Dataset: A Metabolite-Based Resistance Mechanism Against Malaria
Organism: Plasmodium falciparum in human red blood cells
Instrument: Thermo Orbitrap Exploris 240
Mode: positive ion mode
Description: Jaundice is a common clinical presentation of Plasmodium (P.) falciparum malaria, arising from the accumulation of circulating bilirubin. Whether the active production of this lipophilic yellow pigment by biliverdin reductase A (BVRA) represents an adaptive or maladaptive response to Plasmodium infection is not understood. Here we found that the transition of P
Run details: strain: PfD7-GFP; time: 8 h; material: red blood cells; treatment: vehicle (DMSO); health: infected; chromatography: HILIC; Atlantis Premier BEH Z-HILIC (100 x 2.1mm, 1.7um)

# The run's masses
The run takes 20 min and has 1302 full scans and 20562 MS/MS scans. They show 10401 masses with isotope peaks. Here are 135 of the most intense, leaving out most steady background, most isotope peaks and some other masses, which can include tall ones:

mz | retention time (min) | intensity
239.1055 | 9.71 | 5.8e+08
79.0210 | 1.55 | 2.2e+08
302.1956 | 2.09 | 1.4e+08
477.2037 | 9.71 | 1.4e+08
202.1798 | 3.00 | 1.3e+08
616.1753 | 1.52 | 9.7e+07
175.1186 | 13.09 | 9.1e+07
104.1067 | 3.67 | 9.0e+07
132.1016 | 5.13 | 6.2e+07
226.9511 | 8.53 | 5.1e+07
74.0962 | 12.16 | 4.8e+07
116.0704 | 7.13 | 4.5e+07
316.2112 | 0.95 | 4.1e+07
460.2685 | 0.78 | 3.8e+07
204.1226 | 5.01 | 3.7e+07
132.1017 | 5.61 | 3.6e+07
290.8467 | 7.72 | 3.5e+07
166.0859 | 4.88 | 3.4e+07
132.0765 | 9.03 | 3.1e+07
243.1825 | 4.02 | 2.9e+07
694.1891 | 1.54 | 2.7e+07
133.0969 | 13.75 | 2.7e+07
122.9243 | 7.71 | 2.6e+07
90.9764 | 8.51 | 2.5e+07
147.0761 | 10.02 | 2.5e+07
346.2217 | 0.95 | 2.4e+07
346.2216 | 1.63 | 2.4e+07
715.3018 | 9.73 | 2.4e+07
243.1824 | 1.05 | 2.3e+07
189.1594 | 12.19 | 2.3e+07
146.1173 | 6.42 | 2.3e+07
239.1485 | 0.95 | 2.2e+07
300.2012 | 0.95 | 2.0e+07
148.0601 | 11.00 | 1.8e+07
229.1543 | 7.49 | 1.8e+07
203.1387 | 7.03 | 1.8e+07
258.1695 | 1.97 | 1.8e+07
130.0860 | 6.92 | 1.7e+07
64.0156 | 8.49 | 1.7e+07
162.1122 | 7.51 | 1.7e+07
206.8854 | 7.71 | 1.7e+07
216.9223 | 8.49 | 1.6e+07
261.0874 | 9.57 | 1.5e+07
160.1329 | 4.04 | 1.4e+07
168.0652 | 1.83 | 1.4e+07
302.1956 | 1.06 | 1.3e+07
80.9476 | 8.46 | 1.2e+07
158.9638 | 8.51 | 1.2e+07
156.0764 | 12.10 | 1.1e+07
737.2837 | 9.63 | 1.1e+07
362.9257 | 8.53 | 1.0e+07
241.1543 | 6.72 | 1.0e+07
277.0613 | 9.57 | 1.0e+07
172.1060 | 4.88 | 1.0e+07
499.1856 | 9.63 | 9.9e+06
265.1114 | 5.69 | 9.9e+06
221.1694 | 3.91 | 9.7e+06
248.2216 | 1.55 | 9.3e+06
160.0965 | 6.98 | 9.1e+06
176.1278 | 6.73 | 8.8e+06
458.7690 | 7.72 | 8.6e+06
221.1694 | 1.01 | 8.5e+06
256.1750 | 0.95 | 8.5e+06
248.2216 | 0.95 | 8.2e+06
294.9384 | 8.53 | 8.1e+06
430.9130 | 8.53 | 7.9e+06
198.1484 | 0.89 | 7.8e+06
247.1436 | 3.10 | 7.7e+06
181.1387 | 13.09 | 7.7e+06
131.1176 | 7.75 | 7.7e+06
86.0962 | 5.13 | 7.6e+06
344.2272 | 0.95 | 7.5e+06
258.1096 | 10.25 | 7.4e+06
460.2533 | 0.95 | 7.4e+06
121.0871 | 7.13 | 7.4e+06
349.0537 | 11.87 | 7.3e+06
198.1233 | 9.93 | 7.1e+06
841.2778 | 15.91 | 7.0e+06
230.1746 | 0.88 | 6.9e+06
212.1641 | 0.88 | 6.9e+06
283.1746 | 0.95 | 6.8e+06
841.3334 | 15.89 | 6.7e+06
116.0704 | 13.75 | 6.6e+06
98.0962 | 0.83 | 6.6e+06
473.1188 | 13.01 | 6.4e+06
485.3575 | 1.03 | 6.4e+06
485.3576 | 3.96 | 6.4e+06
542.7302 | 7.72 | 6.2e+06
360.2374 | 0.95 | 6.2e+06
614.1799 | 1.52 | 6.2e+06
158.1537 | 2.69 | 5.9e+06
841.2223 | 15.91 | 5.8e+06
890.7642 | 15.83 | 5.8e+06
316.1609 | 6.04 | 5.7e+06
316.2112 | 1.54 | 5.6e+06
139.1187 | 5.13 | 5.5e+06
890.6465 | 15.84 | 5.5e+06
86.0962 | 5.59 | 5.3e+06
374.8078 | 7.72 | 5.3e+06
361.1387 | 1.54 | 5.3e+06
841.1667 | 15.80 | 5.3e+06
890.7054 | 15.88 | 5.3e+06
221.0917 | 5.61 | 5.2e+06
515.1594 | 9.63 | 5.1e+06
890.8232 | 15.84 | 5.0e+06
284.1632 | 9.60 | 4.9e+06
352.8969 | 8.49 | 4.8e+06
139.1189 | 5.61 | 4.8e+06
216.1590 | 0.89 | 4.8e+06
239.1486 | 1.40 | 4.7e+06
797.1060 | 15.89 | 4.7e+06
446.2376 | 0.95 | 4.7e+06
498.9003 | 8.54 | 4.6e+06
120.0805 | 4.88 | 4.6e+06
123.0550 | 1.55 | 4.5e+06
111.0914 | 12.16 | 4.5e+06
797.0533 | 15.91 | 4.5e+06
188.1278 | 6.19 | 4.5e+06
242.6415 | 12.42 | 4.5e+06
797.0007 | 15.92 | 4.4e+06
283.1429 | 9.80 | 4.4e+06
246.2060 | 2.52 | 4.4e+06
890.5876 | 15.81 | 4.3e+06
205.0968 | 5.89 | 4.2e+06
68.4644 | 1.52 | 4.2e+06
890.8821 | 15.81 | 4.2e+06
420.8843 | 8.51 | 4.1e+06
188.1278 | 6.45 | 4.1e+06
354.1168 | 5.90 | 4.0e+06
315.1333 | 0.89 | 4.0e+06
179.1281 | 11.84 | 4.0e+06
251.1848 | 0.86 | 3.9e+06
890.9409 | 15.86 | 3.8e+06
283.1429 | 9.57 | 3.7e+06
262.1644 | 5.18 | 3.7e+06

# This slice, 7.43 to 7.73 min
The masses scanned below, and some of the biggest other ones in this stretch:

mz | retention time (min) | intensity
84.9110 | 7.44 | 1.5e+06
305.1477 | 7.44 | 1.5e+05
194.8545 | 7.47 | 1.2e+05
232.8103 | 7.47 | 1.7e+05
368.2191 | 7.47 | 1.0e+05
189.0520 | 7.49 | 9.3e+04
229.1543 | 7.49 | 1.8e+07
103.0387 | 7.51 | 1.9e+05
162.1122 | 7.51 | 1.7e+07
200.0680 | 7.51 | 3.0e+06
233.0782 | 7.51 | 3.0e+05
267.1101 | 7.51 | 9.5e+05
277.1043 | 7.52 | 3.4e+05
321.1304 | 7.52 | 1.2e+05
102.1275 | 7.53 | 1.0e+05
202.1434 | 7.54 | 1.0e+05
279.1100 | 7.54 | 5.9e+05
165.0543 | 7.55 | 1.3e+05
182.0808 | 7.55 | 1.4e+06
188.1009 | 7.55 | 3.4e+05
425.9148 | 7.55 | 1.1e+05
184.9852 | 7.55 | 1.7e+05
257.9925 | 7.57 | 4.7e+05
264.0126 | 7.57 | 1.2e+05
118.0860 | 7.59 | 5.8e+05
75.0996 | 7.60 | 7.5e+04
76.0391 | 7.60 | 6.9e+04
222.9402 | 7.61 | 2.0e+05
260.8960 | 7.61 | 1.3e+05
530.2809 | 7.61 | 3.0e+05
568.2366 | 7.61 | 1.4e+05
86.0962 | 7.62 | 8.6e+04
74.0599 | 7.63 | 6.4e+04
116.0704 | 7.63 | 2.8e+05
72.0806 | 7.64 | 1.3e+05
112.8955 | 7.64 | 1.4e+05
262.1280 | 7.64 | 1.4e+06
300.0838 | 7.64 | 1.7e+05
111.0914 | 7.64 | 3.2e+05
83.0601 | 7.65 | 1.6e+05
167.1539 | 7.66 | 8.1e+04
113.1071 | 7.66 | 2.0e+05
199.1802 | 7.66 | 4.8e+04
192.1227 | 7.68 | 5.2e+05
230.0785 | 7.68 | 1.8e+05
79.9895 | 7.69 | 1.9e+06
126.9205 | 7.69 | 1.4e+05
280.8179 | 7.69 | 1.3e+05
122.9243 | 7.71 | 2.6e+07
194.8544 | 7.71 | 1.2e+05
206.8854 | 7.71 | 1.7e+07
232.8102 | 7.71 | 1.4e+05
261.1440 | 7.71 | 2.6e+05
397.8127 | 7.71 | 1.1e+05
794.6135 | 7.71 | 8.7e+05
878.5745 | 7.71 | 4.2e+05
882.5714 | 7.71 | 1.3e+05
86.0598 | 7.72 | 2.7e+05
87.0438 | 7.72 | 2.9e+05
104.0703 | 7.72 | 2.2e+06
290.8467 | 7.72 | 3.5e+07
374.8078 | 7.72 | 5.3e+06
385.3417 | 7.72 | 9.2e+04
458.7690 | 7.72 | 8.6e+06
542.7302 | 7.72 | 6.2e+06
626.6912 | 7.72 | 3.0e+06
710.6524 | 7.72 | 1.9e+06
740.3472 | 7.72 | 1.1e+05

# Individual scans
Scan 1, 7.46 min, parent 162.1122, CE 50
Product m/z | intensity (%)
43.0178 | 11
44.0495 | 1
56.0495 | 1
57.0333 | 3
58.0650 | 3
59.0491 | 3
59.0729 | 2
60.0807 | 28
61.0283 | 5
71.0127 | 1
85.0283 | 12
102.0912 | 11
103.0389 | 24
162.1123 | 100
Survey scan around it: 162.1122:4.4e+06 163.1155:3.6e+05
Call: Ion formula C7H16NO3+; adduct and structure open.
Fragment ions: 162.1123 = precursor | 103.0389 = C4H7O3+ (C3H9N lost) | 102.0912 = C5H12NO+ (C2H4O2 lost) | 85.0283 = C4H5O2+ | 71.0127 = C3H3O2+ | 61.0283 = C2H5O2+ | 60.0807 = C3H10N+ | 59.0491 = C3H7O+ | 58.0650 = C3H8N+ | 57.0333 = C3H5O+ | 43.0178 = C2H3O+

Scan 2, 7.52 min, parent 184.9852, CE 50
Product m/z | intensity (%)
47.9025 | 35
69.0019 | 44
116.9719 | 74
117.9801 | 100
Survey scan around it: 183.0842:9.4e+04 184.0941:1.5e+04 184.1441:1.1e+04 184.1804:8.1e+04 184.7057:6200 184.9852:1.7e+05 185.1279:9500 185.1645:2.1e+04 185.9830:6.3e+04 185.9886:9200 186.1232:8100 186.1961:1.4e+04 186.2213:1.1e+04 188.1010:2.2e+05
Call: Likely inorganic or metal-containing ion.

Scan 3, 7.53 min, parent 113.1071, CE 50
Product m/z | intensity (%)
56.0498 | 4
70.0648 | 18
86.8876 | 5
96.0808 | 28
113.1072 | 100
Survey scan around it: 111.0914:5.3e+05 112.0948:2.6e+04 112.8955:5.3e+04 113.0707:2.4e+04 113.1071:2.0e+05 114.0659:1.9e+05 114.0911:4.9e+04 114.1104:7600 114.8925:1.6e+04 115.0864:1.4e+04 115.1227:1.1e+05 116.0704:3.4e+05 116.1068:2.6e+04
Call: Ion formula C6H13N2+; adduct and structure open.
Fragment ions: 113.1072 = precursor | 96.0808 = C6H10N+ (NH3 lost) | 70.0648 = C4H8N+ (C2H5N lost) | 56.0498 = C3H6N+ (C3H7N lost)
Possible structures for C6H12N2 [M+H]+ (probability): 2,4,5-trimethyl-2,3-dihydro-1H-imidazole, CC1=C(C)NC(C)N1: 0.05 | 5,6-dimethyl-1,2,3,6-tetrahydropyrazine, CC1=NCCNC1C: 0.05 | 1,2,3,6,7,8-hexahydro-1,4-diazocine, C1=NCCNCCC1: 0.05 | 1-[(2R)-pyrrolidin-2-yl]ethanimine, CC(=N)C1CCCN1: 0.03 | something else: 0.82

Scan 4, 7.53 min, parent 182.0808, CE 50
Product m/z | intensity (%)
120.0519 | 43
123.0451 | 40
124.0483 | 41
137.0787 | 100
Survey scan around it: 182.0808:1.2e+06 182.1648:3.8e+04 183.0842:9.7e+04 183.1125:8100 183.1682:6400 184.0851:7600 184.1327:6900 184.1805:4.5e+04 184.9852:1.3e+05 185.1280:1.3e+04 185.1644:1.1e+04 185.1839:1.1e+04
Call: Ion formula C9H12NO3+; adduct and structure open. This scan alone may not settle the call. Some main peaks are unassigned, so the spectrum may be mixed.

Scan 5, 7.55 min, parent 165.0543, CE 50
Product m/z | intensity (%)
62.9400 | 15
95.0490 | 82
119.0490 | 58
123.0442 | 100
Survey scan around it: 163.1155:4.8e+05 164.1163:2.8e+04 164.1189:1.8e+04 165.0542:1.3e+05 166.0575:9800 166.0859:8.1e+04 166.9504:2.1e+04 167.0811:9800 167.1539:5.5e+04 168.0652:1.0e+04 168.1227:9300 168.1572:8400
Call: Ion formula C9H9O3+; adduct and structure open.
Fragment ions: 123.0442 = C7H7O2+ (C2H2O lost) | 119.0490 = C8H7O+ (CH2O2 lost) | 95.0490 = C6H7O+ (C3H2O2 lost)

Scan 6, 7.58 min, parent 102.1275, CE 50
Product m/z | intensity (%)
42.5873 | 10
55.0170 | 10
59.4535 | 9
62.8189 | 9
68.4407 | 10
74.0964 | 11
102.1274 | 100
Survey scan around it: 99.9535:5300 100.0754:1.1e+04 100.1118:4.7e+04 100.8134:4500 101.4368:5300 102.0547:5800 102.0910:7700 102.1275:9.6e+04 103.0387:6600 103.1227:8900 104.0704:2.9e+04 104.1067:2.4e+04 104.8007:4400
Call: Ion formula C6H16N+; adduct and structure open. This scan alone may not settle the call.

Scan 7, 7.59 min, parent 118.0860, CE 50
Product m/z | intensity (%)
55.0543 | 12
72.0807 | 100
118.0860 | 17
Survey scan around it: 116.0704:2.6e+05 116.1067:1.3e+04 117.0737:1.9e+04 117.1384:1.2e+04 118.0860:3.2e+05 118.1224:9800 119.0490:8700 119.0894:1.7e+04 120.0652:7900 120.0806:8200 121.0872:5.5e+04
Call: Ion formula C5H12NO2+; adduct and structure open. Likely class: Carboxylic acids and derivatives.
Fragment ions: 118.0860 = precursor | 72.0807 = C4H10N+ (CH2O2 lost) | 55.0543 = C4H7+ (CH5NO2 lost)

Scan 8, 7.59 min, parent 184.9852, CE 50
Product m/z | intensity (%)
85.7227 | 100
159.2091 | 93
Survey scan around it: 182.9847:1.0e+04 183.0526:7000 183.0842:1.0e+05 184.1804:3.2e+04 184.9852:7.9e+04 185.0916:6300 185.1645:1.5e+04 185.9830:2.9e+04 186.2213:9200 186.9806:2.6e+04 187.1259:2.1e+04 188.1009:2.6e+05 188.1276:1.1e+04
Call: Likely inorganic or metal-containing ion. This scan alone may not settle the call.

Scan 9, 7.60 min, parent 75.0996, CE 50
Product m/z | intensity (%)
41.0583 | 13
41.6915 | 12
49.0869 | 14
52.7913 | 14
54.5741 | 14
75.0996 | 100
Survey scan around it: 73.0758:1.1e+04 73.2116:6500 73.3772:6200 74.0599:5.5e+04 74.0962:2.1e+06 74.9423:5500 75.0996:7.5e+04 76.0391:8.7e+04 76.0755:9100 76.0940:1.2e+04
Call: Ion formula C4H12N+; adduct and structure open. The selected precursor is its M+1 isotope peak.

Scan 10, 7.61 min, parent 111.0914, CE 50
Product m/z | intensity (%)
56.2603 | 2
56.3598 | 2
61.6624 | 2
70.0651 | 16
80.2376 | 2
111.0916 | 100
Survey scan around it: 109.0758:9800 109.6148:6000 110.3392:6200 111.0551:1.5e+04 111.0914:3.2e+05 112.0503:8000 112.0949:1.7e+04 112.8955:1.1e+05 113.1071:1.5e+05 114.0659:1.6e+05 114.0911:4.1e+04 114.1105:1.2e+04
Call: Ion formula C6H11N2+; adduct and structure open. This scan alone may not settle the call.
Fragment ions: 111.0916 = precursor | 70.0651 = C4H8N+ (C2H3N lost)

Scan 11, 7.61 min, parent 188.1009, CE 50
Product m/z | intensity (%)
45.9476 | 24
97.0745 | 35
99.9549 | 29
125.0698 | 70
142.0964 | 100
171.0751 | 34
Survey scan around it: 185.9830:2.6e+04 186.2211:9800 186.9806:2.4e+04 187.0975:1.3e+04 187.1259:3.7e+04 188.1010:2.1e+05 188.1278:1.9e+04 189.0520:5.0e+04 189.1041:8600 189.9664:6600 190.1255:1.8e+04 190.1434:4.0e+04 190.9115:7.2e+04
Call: Mass differences fit NH3 to 171.0751, CH2O2 to 142.0964.

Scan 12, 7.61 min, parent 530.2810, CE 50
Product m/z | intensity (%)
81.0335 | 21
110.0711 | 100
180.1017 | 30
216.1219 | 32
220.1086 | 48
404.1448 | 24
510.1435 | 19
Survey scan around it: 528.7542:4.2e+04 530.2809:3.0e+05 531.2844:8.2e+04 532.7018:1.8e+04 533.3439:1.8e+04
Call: Small ions: 110.0711 C5H8N3+, 81.0335 C5H5O+. Candidate ion formulas, none certain: C23H40N5O9+, score 0.18.

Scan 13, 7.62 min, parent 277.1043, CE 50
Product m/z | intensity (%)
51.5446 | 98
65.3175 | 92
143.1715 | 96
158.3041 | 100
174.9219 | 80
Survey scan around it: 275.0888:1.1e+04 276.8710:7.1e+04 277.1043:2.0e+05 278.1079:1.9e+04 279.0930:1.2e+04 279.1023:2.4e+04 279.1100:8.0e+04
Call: Tentative composition C10H22KO6+. This ion alone may not settle the call. Some main peaks are unassigned, so the spectrum may be mixed.

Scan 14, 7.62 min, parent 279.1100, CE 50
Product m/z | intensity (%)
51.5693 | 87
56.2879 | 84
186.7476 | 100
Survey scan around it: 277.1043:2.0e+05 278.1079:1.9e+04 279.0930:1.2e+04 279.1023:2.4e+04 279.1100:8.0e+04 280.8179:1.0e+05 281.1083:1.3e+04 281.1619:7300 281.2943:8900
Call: Ion formula C12H20KN2O3+; adduct and structure open. This ion alone may not settle the call. Some main peaks are unassigned, so the spectrum may be mixed.

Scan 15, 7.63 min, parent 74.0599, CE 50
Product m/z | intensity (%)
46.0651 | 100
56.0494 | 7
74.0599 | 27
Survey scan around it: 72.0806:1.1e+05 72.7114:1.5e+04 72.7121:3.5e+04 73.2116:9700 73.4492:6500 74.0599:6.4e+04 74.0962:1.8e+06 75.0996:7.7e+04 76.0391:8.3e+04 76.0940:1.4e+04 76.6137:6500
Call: Tentatively Dimethylformamide, CN(C)C=O (C3H7NO, [M+H]+). The spectrum may be mixed.
Fragment ions: 74.0599 = precursor | 56.0494 = C3H6N+ (H2O lost) | 46.0651 = C2H8N+ (CO lost)
Possible structures for C3H7NO [M+H]+ (probability): Dimethylformamide, CN(C)C=O: 0.53 | N-Methylacetamide, CNC(C)=O: 0.13 | Aminoacetone, CC(=O)CN: 0.04 | Propanamide, CCC(N)=O: 0.03 | something else: 0.27

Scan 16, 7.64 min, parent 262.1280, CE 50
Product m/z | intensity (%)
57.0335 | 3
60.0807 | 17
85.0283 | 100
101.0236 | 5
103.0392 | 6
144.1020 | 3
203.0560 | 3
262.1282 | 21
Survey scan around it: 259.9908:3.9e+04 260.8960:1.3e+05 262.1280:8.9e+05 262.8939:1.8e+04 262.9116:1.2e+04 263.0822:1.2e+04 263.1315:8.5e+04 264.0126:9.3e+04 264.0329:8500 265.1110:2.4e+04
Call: C11H19NO6, seen as [M+H]+: CAR 4:1;O2. Class: acylcarnitine.
Fragment ions: 262.1282 = precursor | 144.1020 = C7H14NO2+ | 103.0392 = C4H7O3+ | 101.0236 = C4H5O3+ | 85.0283 = C4H5O2+ | 60.0807 = C3H10N+ | 57.0335 = C3H5O+

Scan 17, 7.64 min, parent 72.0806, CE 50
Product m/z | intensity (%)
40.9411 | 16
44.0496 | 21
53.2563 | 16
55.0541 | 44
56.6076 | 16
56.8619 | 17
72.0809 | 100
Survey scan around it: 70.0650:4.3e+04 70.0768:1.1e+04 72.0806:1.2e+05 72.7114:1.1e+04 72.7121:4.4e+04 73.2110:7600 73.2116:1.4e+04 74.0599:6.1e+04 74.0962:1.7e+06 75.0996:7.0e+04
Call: Likely formula C4H9N ([M+H]+, ion C4H10N+).

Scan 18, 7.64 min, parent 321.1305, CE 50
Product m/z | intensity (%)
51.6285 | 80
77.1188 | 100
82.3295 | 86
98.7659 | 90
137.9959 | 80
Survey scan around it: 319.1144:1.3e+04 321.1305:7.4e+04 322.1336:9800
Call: Tentative composition C12H26KO7+. This ion alone may not settle the call. Some main peaks are unassigned, so the spectrum may be mixed.

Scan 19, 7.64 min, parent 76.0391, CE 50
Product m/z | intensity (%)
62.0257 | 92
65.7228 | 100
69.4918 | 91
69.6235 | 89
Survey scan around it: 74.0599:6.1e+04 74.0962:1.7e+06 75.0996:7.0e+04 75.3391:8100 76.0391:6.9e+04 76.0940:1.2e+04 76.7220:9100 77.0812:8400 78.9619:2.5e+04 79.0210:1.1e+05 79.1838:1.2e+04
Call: Tentative composition C2H6NO2+. This scan alone may not settle the call. Some main peaks are unassigned, so the spectrum may be mixed.

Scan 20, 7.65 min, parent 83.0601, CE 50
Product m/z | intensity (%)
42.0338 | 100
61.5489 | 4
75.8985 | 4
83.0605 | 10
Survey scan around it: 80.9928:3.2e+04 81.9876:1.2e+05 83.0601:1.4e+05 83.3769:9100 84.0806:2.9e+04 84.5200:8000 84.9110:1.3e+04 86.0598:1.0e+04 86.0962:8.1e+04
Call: Ion formula C4H7N2+; adduct and structure open. This scan alone may not settle the call.
Fragment ions: 83.0605 = precursor | 42.0338 = C2H4N+ (C2H3N lost)

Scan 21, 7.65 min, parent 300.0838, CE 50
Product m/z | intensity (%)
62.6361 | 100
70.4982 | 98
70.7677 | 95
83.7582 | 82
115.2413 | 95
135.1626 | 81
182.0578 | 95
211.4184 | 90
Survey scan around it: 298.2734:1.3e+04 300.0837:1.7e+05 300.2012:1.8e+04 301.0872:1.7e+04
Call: Elutes with scan 16, and together they fit one molecule, C11H19NO6, as [M+H]+ there and [M+K]+ here. The ion is then C11H19KNO6+.

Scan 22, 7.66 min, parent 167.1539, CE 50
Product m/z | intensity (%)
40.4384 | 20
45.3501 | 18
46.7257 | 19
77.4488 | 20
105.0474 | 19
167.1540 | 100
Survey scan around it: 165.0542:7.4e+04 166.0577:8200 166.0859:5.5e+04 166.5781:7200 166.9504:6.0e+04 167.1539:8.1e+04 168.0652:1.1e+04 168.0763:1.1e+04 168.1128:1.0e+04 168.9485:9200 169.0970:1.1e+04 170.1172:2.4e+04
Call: Tentative composition C10H19N2+. This ion alone may not settle the call.

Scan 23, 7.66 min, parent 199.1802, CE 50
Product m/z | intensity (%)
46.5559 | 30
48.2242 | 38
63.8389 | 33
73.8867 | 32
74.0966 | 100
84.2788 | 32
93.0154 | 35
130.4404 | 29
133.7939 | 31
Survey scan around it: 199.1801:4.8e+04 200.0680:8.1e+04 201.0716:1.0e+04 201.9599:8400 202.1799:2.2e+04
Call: Likely formula C11H22N2O ([M+H]+, ion C11H23N2O+). Some main peaks are unassigned, so the spectrum may be mixed.

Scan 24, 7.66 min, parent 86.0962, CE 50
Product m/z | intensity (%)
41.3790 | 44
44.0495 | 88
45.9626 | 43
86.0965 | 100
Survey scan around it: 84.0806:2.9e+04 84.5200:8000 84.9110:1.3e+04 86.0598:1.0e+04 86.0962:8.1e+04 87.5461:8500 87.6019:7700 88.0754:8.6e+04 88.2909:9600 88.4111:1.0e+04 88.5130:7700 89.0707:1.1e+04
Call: Ion formula C5H12N+; adduct and structure open. This scan alone may not settle the call.
Fragment ions: 86.0965 = precursor | 44.0495 = C2H6N+ (C3H6 lost)
Possible structures for C5H11N [M+H]+ (probability): Piperidine, C1CCNCC1: 0.21 | something else: 0.79

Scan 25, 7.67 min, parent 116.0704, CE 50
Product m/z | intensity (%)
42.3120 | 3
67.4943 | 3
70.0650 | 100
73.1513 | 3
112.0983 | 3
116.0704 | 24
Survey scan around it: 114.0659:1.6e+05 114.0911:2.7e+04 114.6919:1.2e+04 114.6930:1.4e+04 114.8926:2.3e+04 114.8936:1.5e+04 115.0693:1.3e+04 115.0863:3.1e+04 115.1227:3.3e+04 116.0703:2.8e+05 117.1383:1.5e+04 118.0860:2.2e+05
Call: Likely formula C5H9NO2 ([M+H]+, ion C5H10NO2+). Likely class: Carboxylic acids and derivatives. This scan alone may not settle the call.
Fragment ions: 116.0704 = precursor | 70.0650 = C4H8N+ (CH2O2 lost)
Possible structures for C5H9NO2 [M+H]+ (probability): Proline, O=C(O)C1CCCN1: 0.33 | Allylglycine, C=CCC(N)C(=O)O: 0.03 | something else: 0.64

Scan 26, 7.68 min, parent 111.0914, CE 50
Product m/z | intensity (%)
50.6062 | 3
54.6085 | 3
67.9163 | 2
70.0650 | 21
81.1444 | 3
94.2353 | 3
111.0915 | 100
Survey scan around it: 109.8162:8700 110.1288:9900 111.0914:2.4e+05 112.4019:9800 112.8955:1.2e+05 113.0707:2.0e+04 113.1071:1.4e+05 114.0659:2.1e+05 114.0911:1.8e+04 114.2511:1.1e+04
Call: Ion formula C6H11N2+; adduct and structure open. This scan alone may not settle the call.
Fragment ions: 111.0915 = precursor | 70.0650 = C4H8N+ (C2H3N lost)

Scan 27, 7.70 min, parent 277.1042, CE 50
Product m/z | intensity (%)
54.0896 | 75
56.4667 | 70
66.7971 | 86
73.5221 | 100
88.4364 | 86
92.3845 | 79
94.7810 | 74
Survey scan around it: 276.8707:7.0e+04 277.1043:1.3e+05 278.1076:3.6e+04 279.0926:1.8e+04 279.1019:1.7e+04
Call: Ion formula C10H22KO6+; adduct and structure open. This ion alone may not settle the call. Some main peaks are unassigned, so the spectrum may be mixed.

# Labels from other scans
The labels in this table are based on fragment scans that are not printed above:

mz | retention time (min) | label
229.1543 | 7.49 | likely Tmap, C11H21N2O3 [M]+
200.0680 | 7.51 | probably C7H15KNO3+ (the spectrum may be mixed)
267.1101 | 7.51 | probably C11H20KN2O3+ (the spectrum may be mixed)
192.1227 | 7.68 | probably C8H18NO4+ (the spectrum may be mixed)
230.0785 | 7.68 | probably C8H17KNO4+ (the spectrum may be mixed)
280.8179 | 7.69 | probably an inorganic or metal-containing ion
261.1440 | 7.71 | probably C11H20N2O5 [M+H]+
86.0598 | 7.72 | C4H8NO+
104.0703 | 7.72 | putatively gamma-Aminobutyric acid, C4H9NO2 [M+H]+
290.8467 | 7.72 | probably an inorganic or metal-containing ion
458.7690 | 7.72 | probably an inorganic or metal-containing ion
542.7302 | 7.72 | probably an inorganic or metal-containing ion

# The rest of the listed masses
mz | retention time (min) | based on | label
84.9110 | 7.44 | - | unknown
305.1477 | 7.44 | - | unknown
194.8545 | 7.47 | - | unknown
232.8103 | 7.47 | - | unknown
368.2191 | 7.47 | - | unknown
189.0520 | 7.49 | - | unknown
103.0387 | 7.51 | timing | probably an in-source fragment of the molecule that gives 162.1122 (C7H16NO3+)
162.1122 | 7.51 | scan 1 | C7H16NO3+
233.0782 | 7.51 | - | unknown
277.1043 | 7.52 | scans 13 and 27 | tentatively C10H22KO6+ (the spectrum may be mixed)
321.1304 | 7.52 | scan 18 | tentatively C12H26KO7+ (the spectrum may be mixed)
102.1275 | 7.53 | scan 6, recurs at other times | probably C6H16N+ (perhaps background, or a peak's tail)
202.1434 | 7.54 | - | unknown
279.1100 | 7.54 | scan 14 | probably C12H20KN2O3+ (the spectrum may be mixed)
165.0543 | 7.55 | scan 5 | C9H9O3+
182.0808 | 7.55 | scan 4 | probably C9H12NO3+ (the spectrum may be mixed)
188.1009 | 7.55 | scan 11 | unknown
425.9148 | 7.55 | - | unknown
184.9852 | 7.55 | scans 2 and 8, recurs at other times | probably an inorganic or metal-containing ion (perhaps background, or a peak's tail)
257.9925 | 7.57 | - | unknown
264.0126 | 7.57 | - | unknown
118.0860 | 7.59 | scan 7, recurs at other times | C5H12NO2+ (perhaps background, or a peak's tail)
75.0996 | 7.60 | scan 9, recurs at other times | perhaps an isotope peak of C4H12N+ (perhaps background, or a peak's tail)
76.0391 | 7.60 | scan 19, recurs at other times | tentatively C2H6NO2+ (the spectrum may be mixed) (perhaps background, or a peak's tail)
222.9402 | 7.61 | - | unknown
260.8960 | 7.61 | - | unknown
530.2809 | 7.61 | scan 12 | unknown
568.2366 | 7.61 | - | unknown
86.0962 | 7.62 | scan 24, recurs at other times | probably C5H12N+ (perhaps background, or a peak's tail)
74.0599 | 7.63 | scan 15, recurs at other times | tentatively Dimethylformamide, C3H7NO [M+H]+ (the spectrum may be mixed), usually a lab contaminant (perhaps background, or a peak's tail)
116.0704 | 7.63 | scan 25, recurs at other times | probably C5H9NO2 [M+H]+ (perhaps background, or a peak's tail)
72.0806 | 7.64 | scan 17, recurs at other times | probably C4H9N [M+H]+ (perhaps background, or a peak's tail)
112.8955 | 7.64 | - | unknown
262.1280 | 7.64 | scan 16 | putatively CAR 4:1;O2, C11H19NO6 [M+H]+
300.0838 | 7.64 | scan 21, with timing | probably [M+K]+ of the molecule that gives 262.1280 (putatively CAR 4:1;O2)
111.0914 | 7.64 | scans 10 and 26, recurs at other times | probably C6H11N2+ (perhaps background, or a peak's tail)
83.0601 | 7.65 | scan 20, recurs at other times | probably C4H7N2+ (perhaps background, or a peak's tail)
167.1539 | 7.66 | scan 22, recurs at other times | tentatively C10H19N2+ (perhaps background, or a peak's tail)
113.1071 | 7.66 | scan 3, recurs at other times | C6H13N2+ (perhaps background, or a peak's tail)
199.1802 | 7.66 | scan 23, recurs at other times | probably C11H22N2O [M+H]+ (the spectrum may be mixed) (perhaps background, or a peak's tail)
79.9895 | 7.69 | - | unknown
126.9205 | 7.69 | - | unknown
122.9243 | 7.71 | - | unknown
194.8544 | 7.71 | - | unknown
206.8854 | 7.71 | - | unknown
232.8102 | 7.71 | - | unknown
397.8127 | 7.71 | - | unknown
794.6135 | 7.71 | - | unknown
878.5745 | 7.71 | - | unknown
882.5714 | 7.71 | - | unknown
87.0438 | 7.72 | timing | probably [M+H-NH3]+ of the molecule that gives 104.0703 (putatively gamma-Aminobutyric acid)
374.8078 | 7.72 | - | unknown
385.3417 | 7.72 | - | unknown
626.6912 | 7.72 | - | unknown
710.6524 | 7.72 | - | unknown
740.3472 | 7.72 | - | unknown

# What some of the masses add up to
- At 7.64 min, 2 masses probably come from one molecule, putatively CAR 4:1;O2 (C11H19NO6): 262.1280 [M+H]+ and 300.0838 [M+K]+.
- At 7.72 min, 2 masses probably come from one molecule, putatively gamma-Aminobutyric acid (C4H9NO2): 104.0703 [M+H]+ and 87.0438 [M+H-NH3]+.